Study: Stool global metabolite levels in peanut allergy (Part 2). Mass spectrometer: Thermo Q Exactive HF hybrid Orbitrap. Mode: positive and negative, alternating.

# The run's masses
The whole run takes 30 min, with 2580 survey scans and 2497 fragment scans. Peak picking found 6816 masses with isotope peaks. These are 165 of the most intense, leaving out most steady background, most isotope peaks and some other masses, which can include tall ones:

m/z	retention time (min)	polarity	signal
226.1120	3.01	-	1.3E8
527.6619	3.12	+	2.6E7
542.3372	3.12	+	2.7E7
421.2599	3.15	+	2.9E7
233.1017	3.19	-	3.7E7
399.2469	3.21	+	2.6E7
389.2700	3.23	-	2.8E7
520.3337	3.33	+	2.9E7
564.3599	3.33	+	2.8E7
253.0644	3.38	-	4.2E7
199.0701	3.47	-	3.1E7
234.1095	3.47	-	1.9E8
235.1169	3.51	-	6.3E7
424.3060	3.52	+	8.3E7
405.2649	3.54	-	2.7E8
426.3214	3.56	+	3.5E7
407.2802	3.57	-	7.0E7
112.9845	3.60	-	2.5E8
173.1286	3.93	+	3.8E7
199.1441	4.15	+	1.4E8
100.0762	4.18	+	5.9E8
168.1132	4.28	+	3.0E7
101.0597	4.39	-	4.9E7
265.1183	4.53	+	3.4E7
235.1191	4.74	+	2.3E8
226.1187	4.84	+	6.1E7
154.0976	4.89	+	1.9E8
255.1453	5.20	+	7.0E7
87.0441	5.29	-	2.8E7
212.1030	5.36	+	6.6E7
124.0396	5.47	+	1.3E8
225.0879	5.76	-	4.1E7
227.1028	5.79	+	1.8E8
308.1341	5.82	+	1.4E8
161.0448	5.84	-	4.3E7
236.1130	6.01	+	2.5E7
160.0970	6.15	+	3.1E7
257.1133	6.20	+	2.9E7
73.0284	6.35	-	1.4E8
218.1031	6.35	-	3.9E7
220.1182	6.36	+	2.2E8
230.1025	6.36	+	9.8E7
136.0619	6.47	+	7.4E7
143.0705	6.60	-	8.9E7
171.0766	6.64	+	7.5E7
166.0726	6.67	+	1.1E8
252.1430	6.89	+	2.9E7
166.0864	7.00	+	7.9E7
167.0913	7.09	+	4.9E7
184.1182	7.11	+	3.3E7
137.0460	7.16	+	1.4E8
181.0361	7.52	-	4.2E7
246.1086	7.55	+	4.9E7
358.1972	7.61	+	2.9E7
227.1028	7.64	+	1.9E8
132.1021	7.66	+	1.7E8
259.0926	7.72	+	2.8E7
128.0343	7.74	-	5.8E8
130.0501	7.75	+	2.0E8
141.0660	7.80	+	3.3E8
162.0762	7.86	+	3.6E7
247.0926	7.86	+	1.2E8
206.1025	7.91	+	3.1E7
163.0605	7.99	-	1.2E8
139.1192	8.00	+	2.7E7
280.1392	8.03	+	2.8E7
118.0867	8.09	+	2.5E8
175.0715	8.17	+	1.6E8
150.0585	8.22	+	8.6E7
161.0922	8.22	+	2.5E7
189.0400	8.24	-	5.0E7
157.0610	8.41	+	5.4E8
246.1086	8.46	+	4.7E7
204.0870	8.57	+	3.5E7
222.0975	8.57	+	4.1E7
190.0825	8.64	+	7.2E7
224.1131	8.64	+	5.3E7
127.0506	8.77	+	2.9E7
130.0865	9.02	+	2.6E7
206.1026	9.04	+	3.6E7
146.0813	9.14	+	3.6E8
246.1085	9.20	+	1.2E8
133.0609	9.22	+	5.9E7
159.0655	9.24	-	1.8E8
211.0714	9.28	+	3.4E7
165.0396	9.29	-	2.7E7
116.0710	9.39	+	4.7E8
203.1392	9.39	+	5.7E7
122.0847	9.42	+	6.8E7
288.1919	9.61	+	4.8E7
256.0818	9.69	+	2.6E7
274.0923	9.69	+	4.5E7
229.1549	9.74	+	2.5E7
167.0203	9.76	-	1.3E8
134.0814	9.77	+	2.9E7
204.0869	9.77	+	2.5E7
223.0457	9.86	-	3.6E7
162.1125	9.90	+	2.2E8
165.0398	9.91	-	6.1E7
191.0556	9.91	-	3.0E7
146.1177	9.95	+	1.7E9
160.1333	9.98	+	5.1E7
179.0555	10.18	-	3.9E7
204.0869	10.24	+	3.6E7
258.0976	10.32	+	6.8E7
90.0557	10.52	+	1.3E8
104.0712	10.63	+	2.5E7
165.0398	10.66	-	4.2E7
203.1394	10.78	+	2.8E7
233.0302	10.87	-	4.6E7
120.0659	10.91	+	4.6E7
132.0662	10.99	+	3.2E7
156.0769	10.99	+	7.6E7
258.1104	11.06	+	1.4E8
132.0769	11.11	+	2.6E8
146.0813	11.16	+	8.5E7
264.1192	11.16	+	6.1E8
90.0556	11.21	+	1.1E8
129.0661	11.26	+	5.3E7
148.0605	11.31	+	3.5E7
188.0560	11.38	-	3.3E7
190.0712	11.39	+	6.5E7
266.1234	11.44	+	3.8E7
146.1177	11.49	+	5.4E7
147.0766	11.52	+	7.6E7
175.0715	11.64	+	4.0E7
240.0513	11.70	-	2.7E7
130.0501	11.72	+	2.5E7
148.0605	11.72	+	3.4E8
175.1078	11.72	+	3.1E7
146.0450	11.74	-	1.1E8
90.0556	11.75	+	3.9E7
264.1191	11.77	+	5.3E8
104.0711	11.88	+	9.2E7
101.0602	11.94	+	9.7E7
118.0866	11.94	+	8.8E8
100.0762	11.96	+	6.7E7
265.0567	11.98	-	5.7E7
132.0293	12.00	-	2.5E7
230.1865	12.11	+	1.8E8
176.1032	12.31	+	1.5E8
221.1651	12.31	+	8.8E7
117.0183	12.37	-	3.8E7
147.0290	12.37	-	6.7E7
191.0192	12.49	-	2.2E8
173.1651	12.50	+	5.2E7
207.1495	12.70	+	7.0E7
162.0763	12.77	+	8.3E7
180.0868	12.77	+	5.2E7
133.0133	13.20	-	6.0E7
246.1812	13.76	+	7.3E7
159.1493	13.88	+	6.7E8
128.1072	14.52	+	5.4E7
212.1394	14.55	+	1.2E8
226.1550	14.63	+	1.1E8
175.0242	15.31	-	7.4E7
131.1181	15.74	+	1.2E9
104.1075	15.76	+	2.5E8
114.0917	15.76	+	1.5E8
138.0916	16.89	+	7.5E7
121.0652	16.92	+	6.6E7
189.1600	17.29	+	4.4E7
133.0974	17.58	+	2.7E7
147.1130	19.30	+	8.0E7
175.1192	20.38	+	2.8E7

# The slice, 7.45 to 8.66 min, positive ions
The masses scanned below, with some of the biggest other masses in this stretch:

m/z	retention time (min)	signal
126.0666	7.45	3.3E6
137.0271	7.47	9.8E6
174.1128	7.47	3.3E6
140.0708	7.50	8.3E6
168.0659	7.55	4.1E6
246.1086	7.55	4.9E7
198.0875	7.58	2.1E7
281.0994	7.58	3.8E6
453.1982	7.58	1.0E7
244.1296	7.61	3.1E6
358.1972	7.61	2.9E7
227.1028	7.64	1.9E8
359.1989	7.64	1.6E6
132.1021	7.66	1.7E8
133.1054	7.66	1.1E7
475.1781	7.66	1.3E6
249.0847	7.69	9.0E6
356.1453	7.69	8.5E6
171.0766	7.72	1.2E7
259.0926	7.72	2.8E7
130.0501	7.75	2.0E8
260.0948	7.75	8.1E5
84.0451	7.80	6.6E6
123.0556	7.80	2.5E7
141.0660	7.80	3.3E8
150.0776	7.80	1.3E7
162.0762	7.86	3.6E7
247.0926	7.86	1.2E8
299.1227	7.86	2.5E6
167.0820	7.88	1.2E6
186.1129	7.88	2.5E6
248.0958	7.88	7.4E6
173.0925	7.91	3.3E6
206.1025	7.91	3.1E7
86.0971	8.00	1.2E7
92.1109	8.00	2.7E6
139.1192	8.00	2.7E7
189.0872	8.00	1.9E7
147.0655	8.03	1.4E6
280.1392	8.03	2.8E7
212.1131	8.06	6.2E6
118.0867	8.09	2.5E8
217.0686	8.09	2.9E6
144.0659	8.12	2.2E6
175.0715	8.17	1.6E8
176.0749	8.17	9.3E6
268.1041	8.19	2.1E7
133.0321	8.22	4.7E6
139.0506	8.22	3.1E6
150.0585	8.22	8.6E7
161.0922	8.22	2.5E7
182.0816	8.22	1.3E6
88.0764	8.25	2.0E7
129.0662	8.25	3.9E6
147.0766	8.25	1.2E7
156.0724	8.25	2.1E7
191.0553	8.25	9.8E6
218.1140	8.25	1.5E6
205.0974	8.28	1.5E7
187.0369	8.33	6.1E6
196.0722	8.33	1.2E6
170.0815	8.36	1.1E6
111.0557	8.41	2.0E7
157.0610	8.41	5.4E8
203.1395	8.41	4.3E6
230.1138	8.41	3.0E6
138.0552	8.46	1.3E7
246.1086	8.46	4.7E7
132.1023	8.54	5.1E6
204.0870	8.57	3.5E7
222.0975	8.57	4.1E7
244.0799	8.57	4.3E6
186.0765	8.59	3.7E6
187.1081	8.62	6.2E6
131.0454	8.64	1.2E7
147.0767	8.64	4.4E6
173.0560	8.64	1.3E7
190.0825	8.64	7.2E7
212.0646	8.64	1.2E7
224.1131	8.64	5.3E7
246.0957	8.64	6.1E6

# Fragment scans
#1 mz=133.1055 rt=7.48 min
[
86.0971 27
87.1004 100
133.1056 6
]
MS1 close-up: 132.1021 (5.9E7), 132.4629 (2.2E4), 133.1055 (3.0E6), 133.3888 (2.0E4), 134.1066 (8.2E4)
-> Ion formula C6H14NO2+; adduct and structure open. The selected precursor is its M+1 isotope peak.

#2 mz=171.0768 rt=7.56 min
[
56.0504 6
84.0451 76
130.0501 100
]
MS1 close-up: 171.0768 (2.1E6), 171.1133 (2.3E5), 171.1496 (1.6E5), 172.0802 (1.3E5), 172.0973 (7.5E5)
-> Ion formula C7H11N2O3+; adduct and structure open. (p = 0.99).
Annotated peaks: m/z 130.0501 C5H8NO3+ | m/z 84.0451 C4H6NO+ | m/z 56.0504 C3H6N+

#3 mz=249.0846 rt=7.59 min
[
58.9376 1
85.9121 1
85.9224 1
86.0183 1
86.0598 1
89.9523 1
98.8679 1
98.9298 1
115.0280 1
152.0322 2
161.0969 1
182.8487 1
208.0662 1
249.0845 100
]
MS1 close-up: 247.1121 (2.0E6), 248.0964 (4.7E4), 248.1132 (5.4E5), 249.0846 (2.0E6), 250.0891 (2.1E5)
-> Best ion formula, uncertain: C10H14N2NaO4+. This ion alone may not settle the call.

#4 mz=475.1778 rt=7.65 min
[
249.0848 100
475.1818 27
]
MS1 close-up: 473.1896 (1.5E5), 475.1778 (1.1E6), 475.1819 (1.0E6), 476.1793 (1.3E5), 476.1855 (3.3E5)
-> Ion formula C20H28N4NaO8+; adduct and structure open. This ion alone may not settle the call. (p = 0.91)

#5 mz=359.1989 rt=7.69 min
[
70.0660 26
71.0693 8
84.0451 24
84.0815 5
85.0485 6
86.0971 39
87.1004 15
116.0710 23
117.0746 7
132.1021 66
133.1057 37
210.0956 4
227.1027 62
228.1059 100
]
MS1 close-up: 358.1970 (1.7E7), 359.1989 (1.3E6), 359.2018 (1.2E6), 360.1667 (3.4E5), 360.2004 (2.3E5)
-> Likely formula C16H27N3O6 ([M+H]+, ion C16H28N3O6+). The selected precursor is its M+1 isotope peak. (p = 0.88)

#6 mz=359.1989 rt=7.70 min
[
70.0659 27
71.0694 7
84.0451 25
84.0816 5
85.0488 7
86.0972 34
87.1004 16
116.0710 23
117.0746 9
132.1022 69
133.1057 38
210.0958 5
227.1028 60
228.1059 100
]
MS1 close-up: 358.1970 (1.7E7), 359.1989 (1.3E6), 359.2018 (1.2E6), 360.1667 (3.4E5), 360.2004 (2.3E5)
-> Likely formula C16H27N3O6 ([M+H]+, ion C16H28N3O6+). The selected precursor is its M+1 isotope peak. (p = 0.87)

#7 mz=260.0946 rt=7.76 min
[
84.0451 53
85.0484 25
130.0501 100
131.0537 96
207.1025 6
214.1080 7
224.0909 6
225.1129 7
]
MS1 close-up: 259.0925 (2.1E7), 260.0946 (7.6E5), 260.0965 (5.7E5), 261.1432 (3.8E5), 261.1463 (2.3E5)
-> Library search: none. Ranked ion formulas (unconfirmed): C11H18NO4S+ 0.45. Small ions: 130.0501 C5H8NO3+, 84.0451 C4H6NO+. Often a marker: 84.0451 (glutamate or glutamine fragment); isomers are possible. The spectrum may be mixed.

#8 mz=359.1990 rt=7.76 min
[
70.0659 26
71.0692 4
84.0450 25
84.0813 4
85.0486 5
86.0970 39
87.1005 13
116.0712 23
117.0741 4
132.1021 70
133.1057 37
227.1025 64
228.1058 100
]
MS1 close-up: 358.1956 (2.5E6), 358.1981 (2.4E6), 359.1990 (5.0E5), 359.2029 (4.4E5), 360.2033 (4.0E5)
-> Likely formula C16H27N3O6 ([M+H]+, ion C16H28N3O6+). The selected precursor is its M+1 isotope peak. (p = 0.92)

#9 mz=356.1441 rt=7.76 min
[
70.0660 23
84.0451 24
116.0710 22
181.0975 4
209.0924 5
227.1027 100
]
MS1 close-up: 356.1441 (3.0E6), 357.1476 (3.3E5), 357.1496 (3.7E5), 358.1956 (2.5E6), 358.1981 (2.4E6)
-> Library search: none. Ranked ion formulas (unconfirmed): C15H22N3O7+ 0.28. Losses from the precursor: C5H7NO3 to 227.1027. Small ions: 116.0710 C5H10NO2+, 84.0451 C4H6NO+, 70.0660 C4H8N+. Often a marker: 84.0451 (glutamate or glutamine fragment), 70.0660 (proline immonium); isomers are possible.

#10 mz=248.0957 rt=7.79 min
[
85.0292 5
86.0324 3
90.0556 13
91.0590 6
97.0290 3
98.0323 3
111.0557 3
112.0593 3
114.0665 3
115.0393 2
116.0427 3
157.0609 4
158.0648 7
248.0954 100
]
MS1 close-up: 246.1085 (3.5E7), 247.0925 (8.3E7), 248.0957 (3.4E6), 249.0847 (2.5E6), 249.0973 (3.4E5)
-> [M+H]+ of C9H14N2O6; best candidate, uncertain: 5,6-Dihydrouridine, O=C1CCN(C2OC(CO)C(O)C2O)C(=O)N1. The selected precursor is its M+1 isotope peak. (p = 0.59)

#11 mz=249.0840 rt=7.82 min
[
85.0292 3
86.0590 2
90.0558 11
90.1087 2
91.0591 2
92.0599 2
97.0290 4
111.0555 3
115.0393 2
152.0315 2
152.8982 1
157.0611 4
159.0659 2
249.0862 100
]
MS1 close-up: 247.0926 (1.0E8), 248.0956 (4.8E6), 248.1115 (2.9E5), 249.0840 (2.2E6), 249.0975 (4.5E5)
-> [M+Na]+ of C10H14N2O4; a weak lead is PyroGlu-Pro, O=C1CCC(C(=O)N2CCCC2C(=O)O)N1 or something close to it. (p = 0.54). Likely class: Carboxylic acids and derivatives. This ion alone may not settle the call.
Annotated peaks: m/z 249.0862 C10H14N2NaO4+ precursor | m/z 159.0659 C7H11O4+ | m/z 157.0611 C6H9N2O3+ | m/z 152.0315 C5H7NNaO3+ | m/z 115.0393 C5H7O3+ | m/z 111.0555 C5H7N2O+ | m/z 97.0290 C5H5O2+ | m/z 90.0558 C3H8NO2+ | m/z 85.0292 C4H5O2+

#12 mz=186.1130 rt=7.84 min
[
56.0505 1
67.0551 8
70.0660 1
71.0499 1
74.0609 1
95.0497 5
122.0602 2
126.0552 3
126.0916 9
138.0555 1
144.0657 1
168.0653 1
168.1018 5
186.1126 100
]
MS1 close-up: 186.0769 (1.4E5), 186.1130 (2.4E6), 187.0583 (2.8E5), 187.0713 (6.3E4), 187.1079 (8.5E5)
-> Ion formula C9H16NO3+; adduct and structure open. (p = 1.00).
Annotated peaks: m/z 186.1126 C9H16NO3+ precursor | m/z 168.1018 C9H14NO2+ | m/z 144.0657 C6H10NO3+ | m/z 138.0555 C7H8NO2+ | m/z 126.0916 C7H12NO+ | m/z 126.0552 C6H8NO2+ | m/z 122.0602 C7H8NO+ | m/z 95.0497 C6H7O+ | m/z 74.0609 C3H8NO+ | m/z 71.0499 C4H7O+ | m/z 70.0660 C4H8N+ | m/z 67.0551 C5H7+ | m/z 56.0505 C3H6N+

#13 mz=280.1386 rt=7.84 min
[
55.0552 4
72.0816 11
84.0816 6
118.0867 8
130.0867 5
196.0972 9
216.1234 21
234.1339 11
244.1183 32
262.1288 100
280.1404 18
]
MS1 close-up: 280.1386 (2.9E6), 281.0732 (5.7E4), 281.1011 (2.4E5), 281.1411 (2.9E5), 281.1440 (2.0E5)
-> Level 3: related to the [M+H]+ ion of a known compound, CC(C)CC(NC(C=O)C(O)C(O)C(O)CO)C(=O)O, with -CH2 (-14.0157 Da). That gives C11H21NO7 ([M+H]+). Treat the relationship as a lead only.
Annotated peaks: m/z 280.1404 C11H22NO7+ precursor | m/z 262.1288 C11H20NO6+ | m/z 244.1183 C11H18NO5+ | m/z 234.1339 C10H20NO5+ | m/z 216.1234 C10H18NO4+ | m/z 196.0972 C10H14NO3+ | m/z 118.0867 C5H12NO2+ | m/z 72.0816 C4H10N+

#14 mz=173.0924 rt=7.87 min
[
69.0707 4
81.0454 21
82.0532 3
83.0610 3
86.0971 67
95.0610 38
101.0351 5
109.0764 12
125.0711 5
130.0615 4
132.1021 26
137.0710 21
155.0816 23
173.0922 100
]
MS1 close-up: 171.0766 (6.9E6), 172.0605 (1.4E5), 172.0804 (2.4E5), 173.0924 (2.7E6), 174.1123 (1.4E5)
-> [M+H]+ of C7H12N2O3; best candidate, uncertain: 4-(1H-imidazol-5-yl)butane-1,2,3-triol, OCC(O)C(O)Cc1cnc[nH]1. (p = 0.54).
Structure candidates for C7H12N2O3 [M+H]+, most likely first: 4-(1H-imidazol-5-yl)butane-1,2,3-triol, OCC(O)C(O)Cc1cnc[nH]1 (54%) | none of these (46%)
Annotated peaks: m/z 173.0922 C7H13N2O3+ precursor | m/z 155.0816 C7H11N2O2+ | m/z 137.0710 C7H9N2O+ | m/z 125.0711 C6H9N2O+ | m/z 109.0764 C6H9N2+ | m/z 101.0351 C3H5N2O2+ | m/z 95.0610 C5H7N2+ | m/z 86.0971 C5H12N+ | m/z 83.0610 C4H7N2+ | m/z 81.0454 C4H5N2+ | m/z 69.0707 C5H9+

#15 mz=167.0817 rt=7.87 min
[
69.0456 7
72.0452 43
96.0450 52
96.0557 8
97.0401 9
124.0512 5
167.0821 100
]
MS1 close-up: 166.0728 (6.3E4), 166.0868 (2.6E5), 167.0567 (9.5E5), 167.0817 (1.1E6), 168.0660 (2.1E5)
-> Best ion formula, uncertain: C8H11N2O2+. (p = 0.69).
Annotated peaks: m/z 167.0821 C8H11N2O2+ precursor | m/z 97.0401 C4H5N2O+ | m/z 96.0450 C5H6NO+ | m/z 72.0452 C3H6NO+ | m/z 69.0456 C3H5N2+

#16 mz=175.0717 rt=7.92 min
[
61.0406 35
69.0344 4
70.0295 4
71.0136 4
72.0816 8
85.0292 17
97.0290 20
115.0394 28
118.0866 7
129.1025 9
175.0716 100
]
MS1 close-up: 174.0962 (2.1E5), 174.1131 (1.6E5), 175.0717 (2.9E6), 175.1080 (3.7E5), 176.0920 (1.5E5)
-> Likely formula C6H10N2O4 ([M+H]+, ion C6H11N2O4+). (p = 0.77).
Structure candidates for C6H10N2O4 [M+H]+, most likely first: NC1=NC2OCC(O)C(O)C2O1 (9%) | NC1=NC2OC(CO)C(O)C2O1 (9%) | NC1=NC2OCC(O)(CO)C2O1 (8%) | none of these (74%)
Annotated peaks: m/z 175.0716 C6H11N2O4+ precursor | m/z 115.0394 C5H7O3+ | m/z 97.0290 C5H5O2+ | m/z 85.0292 C4H5O2+ | m/z 72.0816 C4H10N+ | m/z 71.0136 C3H3O2+ | m/z 70.0295 C3H4NO+ | m/z 69.0344 C4H5O+

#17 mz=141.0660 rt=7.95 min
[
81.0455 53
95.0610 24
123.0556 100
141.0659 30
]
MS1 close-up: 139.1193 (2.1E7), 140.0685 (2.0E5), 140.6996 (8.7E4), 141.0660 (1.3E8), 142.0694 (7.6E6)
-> [M+H]+ of C6H8N2O2; best candidate, uncertain: imidazole propionate, O=C(O)CCc1c[nH]cn1. (p = 0.53). Likely class: Azoles.
Structure candidates for C6H8N2O2 [M+H]+, most likely first: imidazole propionate, O=C(O)CCc1c[nH]cn1 (53%) | 2-(1,2-dihydropyrazin-2-yl)acetic acid, O=C(O)CC1C=NC=CN1 (5%) | none of these (42%)
Annotated peaks: m/z 141.0659 C6H9N2O2+ precursor | m/z 123.0556 C6H7N2O+ | m/z 95.0610 C5H7N2+ | m/z 81.0455 C4H5N2+

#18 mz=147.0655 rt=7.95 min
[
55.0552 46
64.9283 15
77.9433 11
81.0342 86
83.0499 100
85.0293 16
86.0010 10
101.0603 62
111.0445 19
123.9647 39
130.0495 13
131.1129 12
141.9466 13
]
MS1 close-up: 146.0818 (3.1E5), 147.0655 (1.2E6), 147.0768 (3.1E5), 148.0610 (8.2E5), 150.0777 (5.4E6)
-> Likely formula C6H10O4 ([M+H]+, ion C6H11O4+). (p = 0.81).
Annotated peaks: m/z 111.0445 C6H7O2+ | m/z 101.0603 C5H9O2+ | m/z 85.0293 C4H5O2+ | m/z 83.0499 C5H7O+ | m/z 81.0342 C5H5O+ | m/z 55.0552 C4H7+

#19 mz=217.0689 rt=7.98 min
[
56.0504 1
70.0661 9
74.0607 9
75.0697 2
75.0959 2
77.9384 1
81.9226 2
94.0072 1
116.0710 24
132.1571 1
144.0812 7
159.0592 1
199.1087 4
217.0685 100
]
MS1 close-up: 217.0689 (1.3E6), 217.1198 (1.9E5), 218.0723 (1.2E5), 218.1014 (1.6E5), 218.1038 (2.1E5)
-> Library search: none. Formula: undetermined. Small ions: 144.0812 C10H10N+, 74.0607 C3H8NO+, 70.0661 C4H8N+, 56.0504 C3H6N+. Often a marker: 70.0661 (proline immonium); isomers are possible.

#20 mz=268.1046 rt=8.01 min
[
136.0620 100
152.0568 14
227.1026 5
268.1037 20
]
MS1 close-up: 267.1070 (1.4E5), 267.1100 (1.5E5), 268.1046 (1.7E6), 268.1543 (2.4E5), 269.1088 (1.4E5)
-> [M+H]+ of C10H13N5O4; best candidate, uncertain: Adenosine, Nc1ncnc2c1ncn2C1OC(CO)C(O)C1O. (p = 0.67). Likely class: Purine nucleosides.
Structure candidates for C10H13N5O4 [M+H]+, most likely first: Adenosine, Nc1ncnc2c1ncn2C1OC(CO)C(O)C1O (67%) | none of these (33%)
Annotated peaks: m/z 268.1037 C10H14N5O4+ precursor | m/z 152.0568 C5H6N5O+ | m/z 136.0620 C5H6N5+

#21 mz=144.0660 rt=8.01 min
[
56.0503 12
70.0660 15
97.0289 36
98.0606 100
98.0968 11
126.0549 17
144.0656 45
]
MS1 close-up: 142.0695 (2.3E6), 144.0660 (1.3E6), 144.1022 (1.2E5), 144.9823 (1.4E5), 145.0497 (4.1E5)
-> Ion formula C6H10NO3+; adduct and structure open. (p = 0.99).
Annotated peaks: m/z 144.0656 C6H10NO3+ precursor | m/z 126.0549 C6H8NO2+ | m/z 98.0606 C5H8NO+ | m/z 97.0289 C5H5O2+ | m/z 70.0660 C4H8N+ | m/z 56.0503 C3H6N+

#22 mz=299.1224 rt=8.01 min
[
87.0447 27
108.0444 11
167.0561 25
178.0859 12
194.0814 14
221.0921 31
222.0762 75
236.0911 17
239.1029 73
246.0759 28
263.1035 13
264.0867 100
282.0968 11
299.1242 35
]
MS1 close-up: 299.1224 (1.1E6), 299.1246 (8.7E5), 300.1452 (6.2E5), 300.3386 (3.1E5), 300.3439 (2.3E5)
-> Ion formula C13H19N2O6+; adduct and structure open. (p = 0.98).
Annotated peaks: m/z 299.1242 C13H19N2O6+ precursor | m/z 282.0968 C13H16NO6+ | m/z 264.0867 C13H14NO5+ | m/z 263.1035 C13H15N2O4+ | m/z 246.0759 C13H12NO4+ | m/z 239.1029 C11H15N2O4+ | m/z 236.0911 C12H14NO4+ | m/z 222.0762 C11H12NO4+ | m/z 221.0921 C11H13N2O3+ | m/z 194.0814 C10H12NO3+ | m/z 178.0859 C10H12NO2+ | m/z 167.0561 C5H11O6+ | m/z 108.0444 C6H6NO+ | m/z 87.0447 C4H7O2+

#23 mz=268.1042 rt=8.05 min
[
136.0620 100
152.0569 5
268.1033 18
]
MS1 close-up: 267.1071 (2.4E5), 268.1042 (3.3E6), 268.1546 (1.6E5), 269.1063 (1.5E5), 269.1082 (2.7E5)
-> [M+H]+ of C10H13N5O4; a weak lead is Adenosine, Nc1ncnc2c1ncn2C1OC(CO)C(O)C1O or something close to it. (p = 0.66). Likely class: Purine nucleosides.
Structure candidates for C10H13N5O4 [M+H]+, most likely first: Adenosine, Nc1ncnc2c1ncn2C1OC(CO)C(O)C1O (22%) | none of these (78%)
Annotated peaks: m/z 268.1033 C10H14N5O4+ precursor | m/z 152.0569 C5H6N5O+ | m/z 136.0620 C5H6N5+

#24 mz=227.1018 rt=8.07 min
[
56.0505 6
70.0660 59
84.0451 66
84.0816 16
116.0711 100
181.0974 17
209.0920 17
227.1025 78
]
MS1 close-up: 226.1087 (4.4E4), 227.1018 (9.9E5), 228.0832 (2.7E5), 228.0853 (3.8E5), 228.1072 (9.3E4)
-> This mass peaks at the same time as that of scan 11, and the two masses fit one molecule, C10H14N2O4, as [M+Na]+ there and [M+H]+ here. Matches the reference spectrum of PyroGlu-Pro. Formula C10H14N2O4, ion [M+H]+, structure C1CCN(C(=O)C2CCC(=O)N2)C1C(=O)O. Compound class: Organic acids and derivatives / Carboxylic acids and derivatives.
Annotated peaks: m/z 227.1025 C10H15N2O4+ precursor | m/z 209.0920 C10H13N2O3+ | m/z 181.0974 C9H13N2O2+ | m/z 116.0711 C5H10NO2+ | m/z 84.0816 C5H10N+ | m/z 84.0451 C4H6NO+ (*C1CCC(=O)N1) | m/z 70.0660 C4H8N+ pyrrolinium (proline/pyrrolidine immonium) | m/z 56.0505 C3H6N+

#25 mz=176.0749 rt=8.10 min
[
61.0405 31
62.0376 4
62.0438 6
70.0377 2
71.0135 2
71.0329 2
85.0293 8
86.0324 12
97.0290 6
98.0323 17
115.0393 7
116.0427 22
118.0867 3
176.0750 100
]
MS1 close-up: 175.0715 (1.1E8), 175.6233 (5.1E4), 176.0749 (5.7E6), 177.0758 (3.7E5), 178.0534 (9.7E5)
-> Best ion formula, uncertain: C6H11N2O4+. The selected precursor is its M+1 isotope peak.

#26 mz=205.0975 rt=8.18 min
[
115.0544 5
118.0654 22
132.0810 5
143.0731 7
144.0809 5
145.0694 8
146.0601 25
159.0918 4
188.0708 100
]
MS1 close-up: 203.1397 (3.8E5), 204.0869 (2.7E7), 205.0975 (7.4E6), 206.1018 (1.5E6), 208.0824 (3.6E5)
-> Level 2: Tryptophan | C11H12N2O2 | [M+H]+ | NC(Cc1c[nH]c2ccccc12)C(=O)O Could also be O=C(O)CNCc1c[nH]c2ccccc12. (Indoles and derivatives).
Annotated peaks: m/z 188.0708 C11H10NO2+ | m/z 159.0918 C10H11N2+ | m/z 146.0601 C9H8NO+ | m/z 144.0809 C10H10N+ | m/z 132.0810 C9H10N+ | m/z 118.0654 C8H8N+ | m/z 115.0544 C9H7+

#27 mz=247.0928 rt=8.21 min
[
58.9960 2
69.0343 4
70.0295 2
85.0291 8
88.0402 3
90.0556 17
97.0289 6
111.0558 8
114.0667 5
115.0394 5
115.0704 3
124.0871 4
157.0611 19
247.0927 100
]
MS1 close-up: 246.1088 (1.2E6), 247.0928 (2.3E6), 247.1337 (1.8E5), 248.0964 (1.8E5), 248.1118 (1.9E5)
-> [M+H]+ of C9H14N2O6, probably 5,6-Dihydrouridine, O=C1CCN(C2OC(CO)C(O)C2O)C(=O)N1. (p = 0.70).
Structure candidates, most likely first: 5,6-Dihydrouridine, O=C1CCN(C2OC(CO)C(O)C2O)C(=O)N1 as [M+H]+ (70%) | CC(NC(=O)NC1OC(CO)C(O)C1O)C(=O)O as [M+H-H2O]+ (19%) | none of these (11%)
Annotated peaks: m/z 247.0927 C9H15N2O6+ precursor | m/z 157.0611 C6H9N2O3+ | m/z 115.0394 C5H7O3+ | m/z 111.0558 C5H7N2O+ | m/z 97.0289 C5H5O2+ | m/z 90.0556 C3H8NO2+ | m/z 88.0402 C3H6NO2+ | m/z 85.0291 C4H5O2+ | m/z 70.0295 C3H4NO+ | m/z 69.0343 C4H5O+

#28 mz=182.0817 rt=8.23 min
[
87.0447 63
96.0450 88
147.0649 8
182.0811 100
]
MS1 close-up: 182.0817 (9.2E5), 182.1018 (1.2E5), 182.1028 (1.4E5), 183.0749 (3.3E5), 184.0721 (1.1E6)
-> Best ion formula, uncertain: C9H12NO3+. (p = 0.69).
Structure candidates for C9H11NO3 [M+H]+, most likely first: 4-pyridin-3-yloxybutanoic acid, O=C(O)CCCOc1cccnc1 (11%) | none of these (89%)
Annotated peaks: m/z 182.0811 C9H12NO3+ precursor | m/z 96.0450 C5H6NO+ | m/z 87.0447 C4H7O2+

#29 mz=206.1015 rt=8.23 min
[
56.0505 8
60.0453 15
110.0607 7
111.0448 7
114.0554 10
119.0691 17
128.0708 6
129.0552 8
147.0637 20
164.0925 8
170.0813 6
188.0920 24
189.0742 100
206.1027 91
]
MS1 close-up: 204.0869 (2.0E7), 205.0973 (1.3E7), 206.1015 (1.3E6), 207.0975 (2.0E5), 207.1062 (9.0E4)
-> Ion formula C8H16NO5+; adduct and structure open.

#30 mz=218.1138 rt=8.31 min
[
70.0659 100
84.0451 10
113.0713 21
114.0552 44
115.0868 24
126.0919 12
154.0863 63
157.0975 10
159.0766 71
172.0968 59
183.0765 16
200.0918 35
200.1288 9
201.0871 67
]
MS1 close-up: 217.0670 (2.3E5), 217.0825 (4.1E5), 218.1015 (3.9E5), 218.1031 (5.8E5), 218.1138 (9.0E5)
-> [M+H]+ of C8H15N3O4. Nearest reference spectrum Acetylcitrulline, O=C(O)C(CCCNC(N)=O)NC(C)=O; the fit is partial, so an isomer is as likely. (Carboxylic acids and derivatives).
Annotated peaks: m/z 201.0871 C8H13N2O4+ | m/z 183.0765 C8H11N2O3+ | m/z 159.0766 C6H11N2O3+ | m/z 157.0975 C7H13N2O2+ | m/z 115.0868 C5H11N2O+ | m/z 114.0552 C5H8NO2+ | m/z 113.0713 C5H9N2O+ | m/z 70.0659 C4H8N+

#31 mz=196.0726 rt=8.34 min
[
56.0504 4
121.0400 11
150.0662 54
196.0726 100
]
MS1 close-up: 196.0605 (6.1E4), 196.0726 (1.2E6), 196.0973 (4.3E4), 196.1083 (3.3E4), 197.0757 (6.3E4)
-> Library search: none. Ranked ion formulas (unconfirmed): C8H10N3O3+ 0.74. Top candidate: [M+H]+ of C8H9N3O3. Under C8H10N3O3+: peaks explained: 150.0662 C7H8N3O+, 121.0400 C6H5N2O+, 56.0504 C3H6N+. Losses from the precursor: CH2O2 to 150.0662, C2H5NO2 to 121.0400.

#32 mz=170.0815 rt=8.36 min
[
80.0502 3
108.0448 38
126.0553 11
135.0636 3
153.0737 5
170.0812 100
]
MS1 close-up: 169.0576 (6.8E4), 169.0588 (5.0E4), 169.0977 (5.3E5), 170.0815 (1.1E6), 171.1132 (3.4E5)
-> Likely formula C8H11NO3 ([M+H]+, ion C8H12NO3+). (p = 0.84).
Annotated peaks: m/z 170.0812 C8H12NO3+ precursor | m/z 126.0553 C6H8NO2+ | m/z 108.0448 C6H6NO+ | m/z 80.0502 C5H6N+

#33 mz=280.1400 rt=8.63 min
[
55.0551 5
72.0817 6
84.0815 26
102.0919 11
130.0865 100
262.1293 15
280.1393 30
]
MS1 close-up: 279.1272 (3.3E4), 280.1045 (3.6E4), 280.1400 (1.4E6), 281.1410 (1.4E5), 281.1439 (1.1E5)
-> Likely formula C11H21NO7 ([M+H]+, ion C11H22NO7+). (p = 0.96). Likely class: Carboxylic acids and derivatives.
Annotated peaks: m/z 280.1393 C11H22NO7+ precursor | m/z 262.1293 C11H20NO6+ | m/z 130.0865 C6H12NO2+ | m/z 102.0919 C5H12NO+ | m/z 84.0815 C5H10N+ | m/z 72.0817 C4H10N+ | m/z 55.0551 C4H7+

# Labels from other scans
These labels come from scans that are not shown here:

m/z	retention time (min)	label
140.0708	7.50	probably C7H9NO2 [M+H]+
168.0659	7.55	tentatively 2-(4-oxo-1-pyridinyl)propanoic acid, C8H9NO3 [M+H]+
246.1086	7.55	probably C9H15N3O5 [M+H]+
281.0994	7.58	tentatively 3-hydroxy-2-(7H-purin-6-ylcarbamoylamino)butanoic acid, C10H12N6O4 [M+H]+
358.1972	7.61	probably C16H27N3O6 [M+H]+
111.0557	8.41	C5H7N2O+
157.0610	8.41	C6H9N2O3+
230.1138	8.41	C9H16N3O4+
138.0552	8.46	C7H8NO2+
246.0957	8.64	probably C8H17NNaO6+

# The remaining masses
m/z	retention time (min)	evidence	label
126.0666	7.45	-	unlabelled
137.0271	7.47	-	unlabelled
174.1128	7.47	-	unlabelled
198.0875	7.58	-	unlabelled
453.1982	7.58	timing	probably [2M+H]+ of the molecule that gives 227.1028 (putatively PyroGlu-Pro)
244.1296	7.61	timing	probably [M+NH4]+ of the molecule that gives 227.1028 (putatively PyroGlu-Pro)
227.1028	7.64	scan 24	putatively PyroGlu-Pro, C10H14N2O4 [M+H]+
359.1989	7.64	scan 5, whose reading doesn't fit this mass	unlabelled
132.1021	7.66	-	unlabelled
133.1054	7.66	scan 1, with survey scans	probably an isotope peak of 132.1021
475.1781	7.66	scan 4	probably C20H28N4NaO8+
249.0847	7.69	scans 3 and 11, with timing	probably [M+Na]+ of the molecule that gives 227.1028 (putatively PyroGlu-Pro)
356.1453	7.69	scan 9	unlabelled
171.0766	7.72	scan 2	C7H11N2O3+
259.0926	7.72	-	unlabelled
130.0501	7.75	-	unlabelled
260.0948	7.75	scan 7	unlabelled
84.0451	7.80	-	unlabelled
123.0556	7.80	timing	probably [M+H-H2O]+ of the molecule that gives 141.0660 (tentatively imidazole propionate)
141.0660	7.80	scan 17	tentatively imidazole propionate, C6H8N2O2 [M+H]+
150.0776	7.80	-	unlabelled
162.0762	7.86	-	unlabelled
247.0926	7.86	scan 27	likely 5,6-Dihydrouridine, C9H14N2O6 [M+H]+
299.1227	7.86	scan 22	C13H19N2O6+
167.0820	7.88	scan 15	tentatively C8H11N2O2+
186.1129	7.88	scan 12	C9H16NO3+
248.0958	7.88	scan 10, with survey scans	probably an isotope peak of 247.0926
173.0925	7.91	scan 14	tentatively 4-(1H-imidazol-5-yl)butane-1,2,3-triol, C7H12N2O3 [M+H]+
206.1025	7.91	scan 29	probably C8H16NO5+
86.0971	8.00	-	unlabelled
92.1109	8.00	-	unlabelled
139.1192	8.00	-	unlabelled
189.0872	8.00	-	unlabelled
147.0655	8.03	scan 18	probably C6H10O4 [M+H]+
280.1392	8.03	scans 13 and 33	probably C11H21NO7 [M+H]+
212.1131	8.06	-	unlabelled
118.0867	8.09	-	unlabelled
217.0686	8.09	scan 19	unlabelled
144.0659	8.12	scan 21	C6H10NO3+
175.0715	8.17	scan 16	probably C6H10N2O4 [M+H]+
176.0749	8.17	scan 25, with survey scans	probably an isotope peak of 175.0715
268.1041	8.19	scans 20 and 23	tentatively Adenosine, C10H13N5O4 [M+H]+
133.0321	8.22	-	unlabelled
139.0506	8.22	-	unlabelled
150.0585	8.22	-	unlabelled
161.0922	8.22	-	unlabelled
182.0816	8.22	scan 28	tentatively C9H12NO3+
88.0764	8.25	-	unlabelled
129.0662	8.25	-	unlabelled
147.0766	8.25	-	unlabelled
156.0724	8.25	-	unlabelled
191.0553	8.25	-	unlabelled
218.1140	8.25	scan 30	tentatively Acetylcitrulline or an isomer, C8H15N3O4 [M+H]+
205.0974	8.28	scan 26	putatively Tryptophan or an isomer, C11H12N2O2 [M+H]+
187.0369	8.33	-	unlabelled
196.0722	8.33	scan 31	unlabelled
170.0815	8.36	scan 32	probably C8H11NO3 [M+H]+
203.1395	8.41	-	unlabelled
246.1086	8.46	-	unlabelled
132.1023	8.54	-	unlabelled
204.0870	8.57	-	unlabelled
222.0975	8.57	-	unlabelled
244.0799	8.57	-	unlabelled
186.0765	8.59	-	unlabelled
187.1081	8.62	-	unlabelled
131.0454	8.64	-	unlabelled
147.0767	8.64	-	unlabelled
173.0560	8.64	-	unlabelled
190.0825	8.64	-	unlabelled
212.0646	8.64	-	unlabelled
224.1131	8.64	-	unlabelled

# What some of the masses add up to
- At 7.64 min, 4 masses probably come from one molecule, putatively PyroGlu-Pro (C10H14N2O4): 227.1028 [M+H]+, 249.0847 [M+Na]+, 244.1296 [M+NH4]+ and 453.1982 [2M+H]+.
- At 7.80 min, 2 masses probably come from one molecule, tentatively imidazole propionate (C6H8N2O2): 141.0660 [M+H]+ and 123.0556 [M+H-H2O]+.